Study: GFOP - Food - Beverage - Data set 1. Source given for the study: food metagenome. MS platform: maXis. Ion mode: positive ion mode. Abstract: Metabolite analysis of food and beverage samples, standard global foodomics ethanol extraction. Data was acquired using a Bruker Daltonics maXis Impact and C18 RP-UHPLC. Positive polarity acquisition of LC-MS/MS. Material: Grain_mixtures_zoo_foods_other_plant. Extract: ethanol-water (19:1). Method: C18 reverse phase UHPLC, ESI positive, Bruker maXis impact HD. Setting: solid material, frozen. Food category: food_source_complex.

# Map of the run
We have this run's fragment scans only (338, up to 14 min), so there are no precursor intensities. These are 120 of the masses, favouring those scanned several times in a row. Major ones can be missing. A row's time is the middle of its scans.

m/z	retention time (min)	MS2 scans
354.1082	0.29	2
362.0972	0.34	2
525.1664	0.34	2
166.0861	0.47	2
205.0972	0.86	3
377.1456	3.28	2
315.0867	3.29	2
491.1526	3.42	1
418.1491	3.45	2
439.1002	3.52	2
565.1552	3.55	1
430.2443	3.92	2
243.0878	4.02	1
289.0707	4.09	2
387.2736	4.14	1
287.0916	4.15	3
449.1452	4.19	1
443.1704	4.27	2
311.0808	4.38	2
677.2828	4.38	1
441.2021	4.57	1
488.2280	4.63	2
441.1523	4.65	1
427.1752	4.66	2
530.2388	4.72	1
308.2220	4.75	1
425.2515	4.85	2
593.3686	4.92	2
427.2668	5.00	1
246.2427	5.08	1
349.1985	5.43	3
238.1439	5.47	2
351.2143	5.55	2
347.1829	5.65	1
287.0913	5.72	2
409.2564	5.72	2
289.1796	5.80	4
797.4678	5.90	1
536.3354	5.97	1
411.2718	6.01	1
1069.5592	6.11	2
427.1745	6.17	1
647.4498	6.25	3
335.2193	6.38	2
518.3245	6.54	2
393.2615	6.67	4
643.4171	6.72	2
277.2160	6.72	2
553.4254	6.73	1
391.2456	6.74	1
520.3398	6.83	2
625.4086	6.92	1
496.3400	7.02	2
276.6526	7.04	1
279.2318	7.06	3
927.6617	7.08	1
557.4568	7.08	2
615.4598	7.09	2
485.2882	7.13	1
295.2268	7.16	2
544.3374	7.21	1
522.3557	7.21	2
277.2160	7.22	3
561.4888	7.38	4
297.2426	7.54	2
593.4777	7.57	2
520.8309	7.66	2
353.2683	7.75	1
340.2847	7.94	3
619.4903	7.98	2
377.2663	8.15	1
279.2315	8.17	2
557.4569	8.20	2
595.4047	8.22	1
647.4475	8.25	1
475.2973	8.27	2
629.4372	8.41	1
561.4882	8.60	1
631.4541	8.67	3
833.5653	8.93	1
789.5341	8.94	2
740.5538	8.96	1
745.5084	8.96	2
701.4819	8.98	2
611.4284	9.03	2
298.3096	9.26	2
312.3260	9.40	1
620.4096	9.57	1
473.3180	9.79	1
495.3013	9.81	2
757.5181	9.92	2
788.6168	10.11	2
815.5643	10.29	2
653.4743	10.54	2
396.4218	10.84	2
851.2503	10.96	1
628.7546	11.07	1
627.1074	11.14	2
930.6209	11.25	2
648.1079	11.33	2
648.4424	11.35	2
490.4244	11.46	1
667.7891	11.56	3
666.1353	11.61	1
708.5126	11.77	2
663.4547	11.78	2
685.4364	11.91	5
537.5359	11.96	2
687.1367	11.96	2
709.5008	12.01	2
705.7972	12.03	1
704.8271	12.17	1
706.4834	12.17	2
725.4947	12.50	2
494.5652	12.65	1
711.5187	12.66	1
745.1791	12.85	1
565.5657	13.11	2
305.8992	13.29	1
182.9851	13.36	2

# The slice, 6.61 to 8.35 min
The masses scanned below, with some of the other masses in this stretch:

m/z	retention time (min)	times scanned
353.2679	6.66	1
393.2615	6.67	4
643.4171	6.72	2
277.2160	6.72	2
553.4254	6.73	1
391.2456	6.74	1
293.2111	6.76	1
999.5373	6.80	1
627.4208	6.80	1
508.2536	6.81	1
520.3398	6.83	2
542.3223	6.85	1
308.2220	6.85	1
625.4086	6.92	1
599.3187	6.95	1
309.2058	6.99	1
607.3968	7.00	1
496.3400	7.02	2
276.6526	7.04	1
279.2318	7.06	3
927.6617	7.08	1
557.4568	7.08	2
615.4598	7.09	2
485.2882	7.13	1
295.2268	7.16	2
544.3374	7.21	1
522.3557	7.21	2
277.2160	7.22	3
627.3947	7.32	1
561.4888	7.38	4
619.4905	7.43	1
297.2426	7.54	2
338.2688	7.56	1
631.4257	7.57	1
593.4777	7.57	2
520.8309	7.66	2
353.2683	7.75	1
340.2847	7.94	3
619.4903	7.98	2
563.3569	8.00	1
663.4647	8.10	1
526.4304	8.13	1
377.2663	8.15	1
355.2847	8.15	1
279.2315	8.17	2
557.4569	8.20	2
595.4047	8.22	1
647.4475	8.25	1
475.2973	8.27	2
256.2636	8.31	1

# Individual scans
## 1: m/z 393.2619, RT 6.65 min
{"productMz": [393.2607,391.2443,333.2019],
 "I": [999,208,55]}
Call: Tentative composition C21H38NaO5+. A better scan would help confirm this.

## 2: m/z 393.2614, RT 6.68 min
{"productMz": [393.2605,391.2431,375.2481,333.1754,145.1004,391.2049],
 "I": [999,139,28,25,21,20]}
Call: Tentative composition C21H38NaO5+. A better scan would help confirm this.

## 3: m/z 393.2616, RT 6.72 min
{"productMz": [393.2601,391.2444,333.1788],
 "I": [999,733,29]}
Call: Tentative composition C21H38NaO5+.

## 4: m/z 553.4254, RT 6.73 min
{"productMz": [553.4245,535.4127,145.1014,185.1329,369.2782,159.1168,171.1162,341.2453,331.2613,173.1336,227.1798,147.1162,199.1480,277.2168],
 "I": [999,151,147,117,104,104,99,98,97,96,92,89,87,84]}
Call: Tentative composition C36H57O4+.
Peak assignments: m/z 145.1014 C11H13+; m/z 147.1162 C11H15+; m/z 159.1168 C12H15+; m/z 171.1162 C13H15+; m/z 185.1329 C14H17+; m/z 199.1480 C15H19+; m/z 227.1798 C17H23+; m/z 277.2168 C18H29O2+; m/z 369.2782 C25H37O2+; m/z 535.4127 C36H55O3+ (H2O lost); m/z 553.4245 C36H57O4+ (precursor)

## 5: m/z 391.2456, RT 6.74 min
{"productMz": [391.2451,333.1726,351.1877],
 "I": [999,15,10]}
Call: Tentative composition C21H36NaO5+. A better scan would help confirm this.

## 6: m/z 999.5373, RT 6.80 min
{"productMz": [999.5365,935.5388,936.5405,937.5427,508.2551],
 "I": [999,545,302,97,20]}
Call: Likely formula C51H76N8O9S ([M+Na]+, ion C51H76N8NaO9S+).
Ranked candidates for C51H76N8O9S [M+Na]+: CCC(C)C1N=C(O)C(Cc2ccccc2)N=C(O)C(CC(C)C)N=C(O)C2CCCN2C(=O)C(Cc2ccccc2)N=C(O)C(C(C)C)N=C(O)C(CC(C)C)N=C(O)C(CC[S+](C)[O-])N=C1O 43%; Cyclolinopeptide E, CCC(C)C1NC(=O)C(Cc2ccccc2)NC(=O)C(C(C)CC)NC(=O)C2CCCN2C(=O)C(Cc2ccccc2)NC(=O)C(C(C)C)NC(=O)C(C(C)CC)NC(=O)C(CC[S+](C)[O-])NC1=O 10%; other 47%

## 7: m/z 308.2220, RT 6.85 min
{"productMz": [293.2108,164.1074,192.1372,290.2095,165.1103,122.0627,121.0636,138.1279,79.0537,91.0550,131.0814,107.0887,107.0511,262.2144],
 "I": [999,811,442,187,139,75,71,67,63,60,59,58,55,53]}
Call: Tentative composition C18H30NO3+. The call may need more than this one scan.

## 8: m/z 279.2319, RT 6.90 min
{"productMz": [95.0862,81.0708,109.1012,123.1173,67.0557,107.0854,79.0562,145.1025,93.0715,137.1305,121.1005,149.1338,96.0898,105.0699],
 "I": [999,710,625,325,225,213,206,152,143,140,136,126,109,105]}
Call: The ion is C18H31O2+. Likely class: Fatty Acyls. A better scan would help confirm this.
Peak assignments: m/z 81.0708 C6H9+; m/z 95.0862 C7H11+; m/z 105.0699 C8H9+; m/z 107.0854 C8H11+; m/z 109.1012 C8H13+; m/z 121.1005 C9H13+; m/z 123.1173 C9H15+

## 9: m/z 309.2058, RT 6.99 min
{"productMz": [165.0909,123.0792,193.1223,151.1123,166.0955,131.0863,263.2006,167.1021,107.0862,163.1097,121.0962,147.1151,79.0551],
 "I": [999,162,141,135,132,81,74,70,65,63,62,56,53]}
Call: The ion is C18H29O4+.
Peak assignments: m/z 79.0551 C6H7+; m/z 107.0862 C8H11+; m/z 131.0863 C10H11+; m/z 151.1123 C10H15O+; m/z 165.0909 C10H13O2+; m/z 193.1223 C12H17O2+; m/z 263.2006 C17H27O2+ (CH2O2 lost)

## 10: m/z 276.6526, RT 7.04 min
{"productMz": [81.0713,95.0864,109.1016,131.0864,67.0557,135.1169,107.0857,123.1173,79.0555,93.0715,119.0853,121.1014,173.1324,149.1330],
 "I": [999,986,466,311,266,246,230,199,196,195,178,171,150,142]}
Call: No formula scored well. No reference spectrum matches.

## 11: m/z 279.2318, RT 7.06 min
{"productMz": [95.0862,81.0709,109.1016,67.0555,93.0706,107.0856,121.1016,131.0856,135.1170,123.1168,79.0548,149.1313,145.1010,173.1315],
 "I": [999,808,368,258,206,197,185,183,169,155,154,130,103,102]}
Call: Probably FA 18:3, C18H30O2, as [M+H]+.
Peak assignments: m/z 79.0548 C6H7+; m/z 81.0709 C6H9+; m/z 93.0706 C7H9+; m/z 95.0862 C7H11+; m/z 107.0856 C8H11+; m/z 109.1016 C8H13+; m/z 121.1016 C9H13+; m/z 123.1168 C9H15+; m/z 131.0856 C10H11+; m/z 135.1170 C10H15+; m/z 145.1010 C11H13+

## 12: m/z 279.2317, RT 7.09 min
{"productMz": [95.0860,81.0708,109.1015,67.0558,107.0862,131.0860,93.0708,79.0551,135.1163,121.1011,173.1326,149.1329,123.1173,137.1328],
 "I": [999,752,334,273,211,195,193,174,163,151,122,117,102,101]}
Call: Probably FA 18:3, C18H30O2, as [M+H]+.
Peak assignments: m/z 79.0551 C6H7+; m/z 81.0708 C6H9+; m/z 93.0708 C7H9+; m/z 95.0860 C7H11+; m/z 107.0862 C8H11+; m/z 109.1015 C8H13+; m/z 121.1011 C9H13+; m/z 123.1173 C9H15+; m/z 131.0860 C10H11+; m/z 135.1163 C10H15+; m/z 137.1328 C10H17+; m/z 149.1329 C11H17+

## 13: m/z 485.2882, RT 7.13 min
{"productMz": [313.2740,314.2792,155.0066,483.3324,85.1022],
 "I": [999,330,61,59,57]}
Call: Probably LPG 16:0, C22H45O9P, as [M+H]+.
Peak assignments: m/z 85.1022 C6H13+; m/z 313.2740 C19H37O3+

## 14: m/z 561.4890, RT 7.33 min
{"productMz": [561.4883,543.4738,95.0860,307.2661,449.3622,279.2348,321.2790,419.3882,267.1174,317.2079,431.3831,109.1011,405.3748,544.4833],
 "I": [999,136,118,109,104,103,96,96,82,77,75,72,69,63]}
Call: Tentative composition C36H65O4+.

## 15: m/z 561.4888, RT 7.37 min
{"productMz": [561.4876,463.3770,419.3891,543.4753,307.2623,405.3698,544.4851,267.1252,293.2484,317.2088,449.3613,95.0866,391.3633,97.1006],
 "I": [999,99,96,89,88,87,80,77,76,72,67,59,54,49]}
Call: Tentative composition C36H65O4+.

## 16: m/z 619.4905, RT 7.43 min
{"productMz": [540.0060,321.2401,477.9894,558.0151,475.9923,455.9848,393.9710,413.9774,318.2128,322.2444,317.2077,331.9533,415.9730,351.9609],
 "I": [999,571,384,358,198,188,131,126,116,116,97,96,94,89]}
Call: Tentative composition C36H68NaO6+. A better scan would help confirm this. Much of the strong signal is not assigned to this ion.

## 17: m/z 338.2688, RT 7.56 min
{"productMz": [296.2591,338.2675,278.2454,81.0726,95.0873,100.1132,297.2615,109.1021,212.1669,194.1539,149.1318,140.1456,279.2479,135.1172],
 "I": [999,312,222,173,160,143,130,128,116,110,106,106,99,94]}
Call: The ion is C20H36NO3+. Another ion of the same compound would help confirm this.
Peak assignments: m/z 109.1021 C8H13+; m/z 135.1172 C10H15+; m/z 149.1318 C11H17+; m/z 194.1539 C12H20NO+; m/z 296.2591 C18H34NO2+ (C2H2O lost); m/z 338.2675 C20H36NO3+ (precursor)

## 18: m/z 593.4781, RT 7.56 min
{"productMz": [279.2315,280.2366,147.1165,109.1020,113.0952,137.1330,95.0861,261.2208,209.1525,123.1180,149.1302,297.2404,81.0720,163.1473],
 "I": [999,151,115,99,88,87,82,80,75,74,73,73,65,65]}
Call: The ion is C36H65O6+. A better scan would help confirm this.
Peak assignments: m/z 95.0861 C7H11+; m/z 109.1020 C8H13+; m/z 113.0952 C7H13O+; m/z 137.1330 C10H17+; m/z 147.1165 C11H15+; m/z 163.1473 C12H19+; m/z 261.2208 C18H29O+; m/z 279.2315 C18H31O2+

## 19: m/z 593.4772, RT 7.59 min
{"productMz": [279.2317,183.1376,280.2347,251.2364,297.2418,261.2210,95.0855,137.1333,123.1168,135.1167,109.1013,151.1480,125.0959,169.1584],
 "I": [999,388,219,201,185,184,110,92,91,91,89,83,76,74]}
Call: The ion is C36H65O6+.
Peak assignments: m/z 95.0855 C7H11+; m/z 109.1013 C8H13+; m/z 123.1168 C9H15+; m/z 125.0959 C8H13O+; m/z 135.1167 C10H15+; m/z 137.1333 C10H17+; m/z 151.1480 C11H19+; m/z 169.1584 C11H21O+; m/z 183.1376 C11H19O2+; m/z 251.2364 C17H31O+; m/z 261.2210 C18H29O+; m/z 279.2317 C18H31O2+; m/z 297.2418 C18H33O3+

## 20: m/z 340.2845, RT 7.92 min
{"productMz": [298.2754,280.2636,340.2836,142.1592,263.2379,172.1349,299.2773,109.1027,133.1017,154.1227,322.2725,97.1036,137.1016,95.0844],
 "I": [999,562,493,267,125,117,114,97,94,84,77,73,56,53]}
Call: Likely formula C20H37NO3 ([M+H]+, ion C20H38NO3+). Likely class: Fatty Acyls.
Peak assignments: m/z 133.1017 C10H13+; m/z 142.1592 C9H20N+; m/z 154.1227 C9H16NO+; m/z 263.2379 C18H31O+ (C2H7NO2 lost); m/z 280.2636 C18H34NO+ (C2H4O2 lost); m/z 298.2754 C18H36NO2+ (C2H2O lost); m/z 340.2836 C20H38NO3+ (precursor)

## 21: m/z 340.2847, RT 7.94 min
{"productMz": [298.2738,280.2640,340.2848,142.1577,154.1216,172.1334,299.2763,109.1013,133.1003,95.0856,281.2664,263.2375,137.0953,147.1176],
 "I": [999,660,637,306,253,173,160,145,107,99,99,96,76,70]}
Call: Likely formula C20H37NO3 ([M+H]+, ion C20H38NO3+).
Peak assignments: m/z 95.0856 C7H11+; m/z 109.1013 C8H13+; m/z 133.1003 C10H13+; m/z 137.0953 C9H13O+; m/z 147.1176 C11H15+; m/z 172.1334 C9H18NO2+; m/z 263.2375 C18H31O+ (C2H7NO2 lost); m/z 280.2640 C18H34NO+ (C2H4O2 lost); m/z 298.2738 C18H36NO2+ (C2H2O lost); m/z 340.2848 C20H38NO3+ (precursor)

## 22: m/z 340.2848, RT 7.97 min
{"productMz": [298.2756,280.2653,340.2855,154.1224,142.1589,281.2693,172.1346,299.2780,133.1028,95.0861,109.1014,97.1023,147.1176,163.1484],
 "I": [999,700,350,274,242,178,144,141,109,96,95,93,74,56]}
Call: The ion is C20H38NO3+. A better scan would help confirm this.
Peak assignments: m/z 95.0861 C7H11+; m/z 109.1014 C8H13+; m/z 142.1589 C9H20N+; m/z 147.1176 C11H15+; m/z 154.1224 C9H16NO+; m/z 163.1484 C12H19+; m/z 298.2756 C18H36NO2+ (C2H2O lost); m/z 340.2855 C20H38NO3+ (precursor)

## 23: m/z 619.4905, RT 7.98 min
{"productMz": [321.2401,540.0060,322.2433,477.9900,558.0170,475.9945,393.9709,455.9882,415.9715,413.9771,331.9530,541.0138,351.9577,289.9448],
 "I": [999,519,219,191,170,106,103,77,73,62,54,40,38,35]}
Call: The ion is C36H68NaO6+. Much of the strong signal is not assigned to this ion.

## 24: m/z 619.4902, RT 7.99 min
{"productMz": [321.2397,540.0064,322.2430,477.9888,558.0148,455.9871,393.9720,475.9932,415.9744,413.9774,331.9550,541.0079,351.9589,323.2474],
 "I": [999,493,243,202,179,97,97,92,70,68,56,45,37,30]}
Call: The ion is C36H68NaO6+. Much of the strong signal is not assigned to this ion.

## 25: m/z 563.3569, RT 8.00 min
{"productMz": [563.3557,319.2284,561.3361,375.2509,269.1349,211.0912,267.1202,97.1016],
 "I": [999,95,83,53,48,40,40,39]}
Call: The ion is C30H52NaO8+. A better scan would help confirm this.
Peak assignments: m/z 97.1016 C7H13+; m/z 267.1202 C12H20NaO5+; m/z 319.2284 C20H31O3+; m/z 375.2509 C21H36NaO4+; m/z 563.3557 C30H52NaO8+ (precursor)

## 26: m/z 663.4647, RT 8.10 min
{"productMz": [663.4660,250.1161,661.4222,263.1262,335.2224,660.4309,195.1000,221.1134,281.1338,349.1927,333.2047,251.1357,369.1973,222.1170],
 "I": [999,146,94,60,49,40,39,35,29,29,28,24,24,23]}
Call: Tentative composition C33H68NaO11+. Another ion of the same compound would help confirm this.

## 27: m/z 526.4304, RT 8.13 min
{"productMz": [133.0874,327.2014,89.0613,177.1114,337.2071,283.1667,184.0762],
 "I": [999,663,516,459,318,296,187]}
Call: Tentative composition C27H60NO8+. A better scan would help confirm this.

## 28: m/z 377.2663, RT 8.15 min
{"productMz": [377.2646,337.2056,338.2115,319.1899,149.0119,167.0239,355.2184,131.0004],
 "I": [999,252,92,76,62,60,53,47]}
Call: The ion is C21H38NaO4+. Another ion of the same compound would help confirm this.

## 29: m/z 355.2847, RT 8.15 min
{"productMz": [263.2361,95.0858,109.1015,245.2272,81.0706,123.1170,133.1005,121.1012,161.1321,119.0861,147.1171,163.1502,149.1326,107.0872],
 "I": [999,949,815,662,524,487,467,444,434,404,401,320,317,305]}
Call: Likely formula C21H38O4 ([M+H]+, ion C21H39O4+).
Peak assignments: m/z 81.0706 C6H9+; m/z 95.0858 C7H11+; m/z 109.1015 C8H13+; m/z 119.0861 C9H11+; m/z 121.1012 C9H13+; m/z 123.1170 C9H15+; m/z 133.1005 C10H13+; m/z 147.1171 C11H15+; m/z 149.1326 C11H17+; m/z 161.1321 C12H17+; m/z 245.2272 C18H29+; m/z 263.2361 C18H31O+ (C3H8O3 lost)

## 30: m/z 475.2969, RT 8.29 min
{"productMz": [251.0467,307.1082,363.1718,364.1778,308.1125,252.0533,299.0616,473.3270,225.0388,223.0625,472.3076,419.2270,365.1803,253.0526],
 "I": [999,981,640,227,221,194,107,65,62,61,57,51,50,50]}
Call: Likely formula C28H43O4P ([M+H]+, ion C28H44O4P+).

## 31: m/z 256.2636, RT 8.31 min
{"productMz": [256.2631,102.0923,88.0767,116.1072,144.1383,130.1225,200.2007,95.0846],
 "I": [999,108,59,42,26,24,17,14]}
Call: Likely formula C16H33NO ([M+H]+, ion C16H34NO+). A better scan would help confirm this.
Peak assignments: m/z 88.0767 C4H10NO+; m/z 95.0846 C7H11+; m/z 102.0923 C5H12NO+; m/z 116.1072 C6H14NO+; m/z 130.1225 C7H16NO+; m/z 144.1383 C8H18NO+; m/z 200.2007 C12H26NO+ (C4H8 lost); m/z 256.2631 C16H34NO+ (precursor)
Ranked candidates for C16H33NO [M+H]+: N-tetradecylacetamide, CCCCCCCCCCCCCCNC(C)=O 11%; amylamine-C11:0, CCCCCCCCCCC(=O)NCCCCC 9%; Palmitamide, CCCCCCCCCCCCCCCC(N)=O 8%; N-methylpentadecanamide, CCCCCCCCCCCCCCC(=O)NC 6%; N-dodecylbutanamide, CCCCCCCCCCCCNC(=O)CCC 4%; other 62%

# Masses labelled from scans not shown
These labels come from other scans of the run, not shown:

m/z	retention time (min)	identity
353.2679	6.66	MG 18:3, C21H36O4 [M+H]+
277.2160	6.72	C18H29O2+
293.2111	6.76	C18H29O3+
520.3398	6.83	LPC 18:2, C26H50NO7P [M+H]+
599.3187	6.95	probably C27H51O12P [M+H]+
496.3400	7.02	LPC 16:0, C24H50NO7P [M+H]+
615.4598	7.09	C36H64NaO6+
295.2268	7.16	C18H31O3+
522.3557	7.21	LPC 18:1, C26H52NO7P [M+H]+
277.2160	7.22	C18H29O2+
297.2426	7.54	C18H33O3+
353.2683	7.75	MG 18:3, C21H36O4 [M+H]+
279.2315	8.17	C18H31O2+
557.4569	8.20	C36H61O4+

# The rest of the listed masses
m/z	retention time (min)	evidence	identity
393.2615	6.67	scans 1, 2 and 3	tentatively C21H38NaO5+
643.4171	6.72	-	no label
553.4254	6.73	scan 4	tentatively C36H57O4+
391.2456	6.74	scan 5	tentatively C21H36NaO5+
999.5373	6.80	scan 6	probably C51H76N8O9S [M+Na]+
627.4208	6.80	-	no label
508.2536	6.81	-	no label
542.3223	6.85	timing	probably [M+Na]+ of the molecule that gives 520.3398 (LPC 18:2)
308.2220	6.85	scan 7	tentatively C18H30NO3+
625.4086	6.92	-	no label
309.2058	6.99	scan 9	C18H29O4+
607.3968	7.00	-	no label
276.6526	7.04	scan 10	no label
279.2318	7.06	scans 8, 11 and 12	likely FA 18:3, C18H30O2 [M+H]+
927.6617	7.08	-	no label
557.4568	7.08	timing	probably [2M+H]+ of the molecule that gives 279.2318 (likely FA 18:3)
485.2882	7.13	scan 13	likely LPG 16:0, C22H45O9P [M+H]+
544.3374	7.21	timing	probably [M+Na]+ of the molecule that gives 522.3557 (LPC 18:1)
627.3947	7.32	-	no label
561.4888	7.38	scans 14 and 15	tentatively C36H65O4+
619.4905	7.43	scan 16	tentatively C36H68NaO6+ (the spectrum may be mixed)
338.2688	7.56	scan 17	probably C20H36NO3+
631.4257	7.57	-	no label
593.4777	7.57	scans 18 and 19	probably C36H65O6+
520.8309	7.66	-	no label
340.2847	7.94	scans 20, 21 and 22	probably C20H37NO3 [M+H]+
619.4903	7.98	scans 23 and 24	probably C36H68NaO6+ (the spectrum may be mixed)
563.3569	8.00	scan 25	probably C30H52NaO8+
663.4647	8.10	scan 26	tentatively C33H68NaO11+
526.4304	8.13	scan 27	tentatively C27H60NO8+
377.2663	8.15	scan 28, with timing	probably [M+Na]+ of the molecule that gives 355.2847 (C21H38O4)
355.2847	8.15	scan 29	probably C21H38O4 [M+H]+
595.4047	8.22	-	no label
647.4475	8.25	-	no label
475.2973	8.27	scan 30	probably C28H43O4P [M+H]+
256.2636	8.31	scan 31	probably C16H33NO [M+H]+

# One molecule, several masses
- At 6.83 min, 2 masses probably come from one molecule, LPC 18:2 (C26H50NO7P): 520.3398 [M+H]+ and 542.3223 [M+Na]+.
- At 7.06 min, 2 masses probably come from one molecule, likely FA 18:3 (C18H30O2): 279.2318 [M+H]+ and 557.4568 [2M+H]+.
- At 7.21 min, 2 masses probably come from one molecule, LPC 18:1 (C26H52NO7P): 522.3557 [M+H]+ and 544.3374 [M+Na]+.
- At 8.15 min, 2 masses probably come from one molecule, C21H38O4: 355.2847 [M+H]+ and 377.2663 [M+Na]+.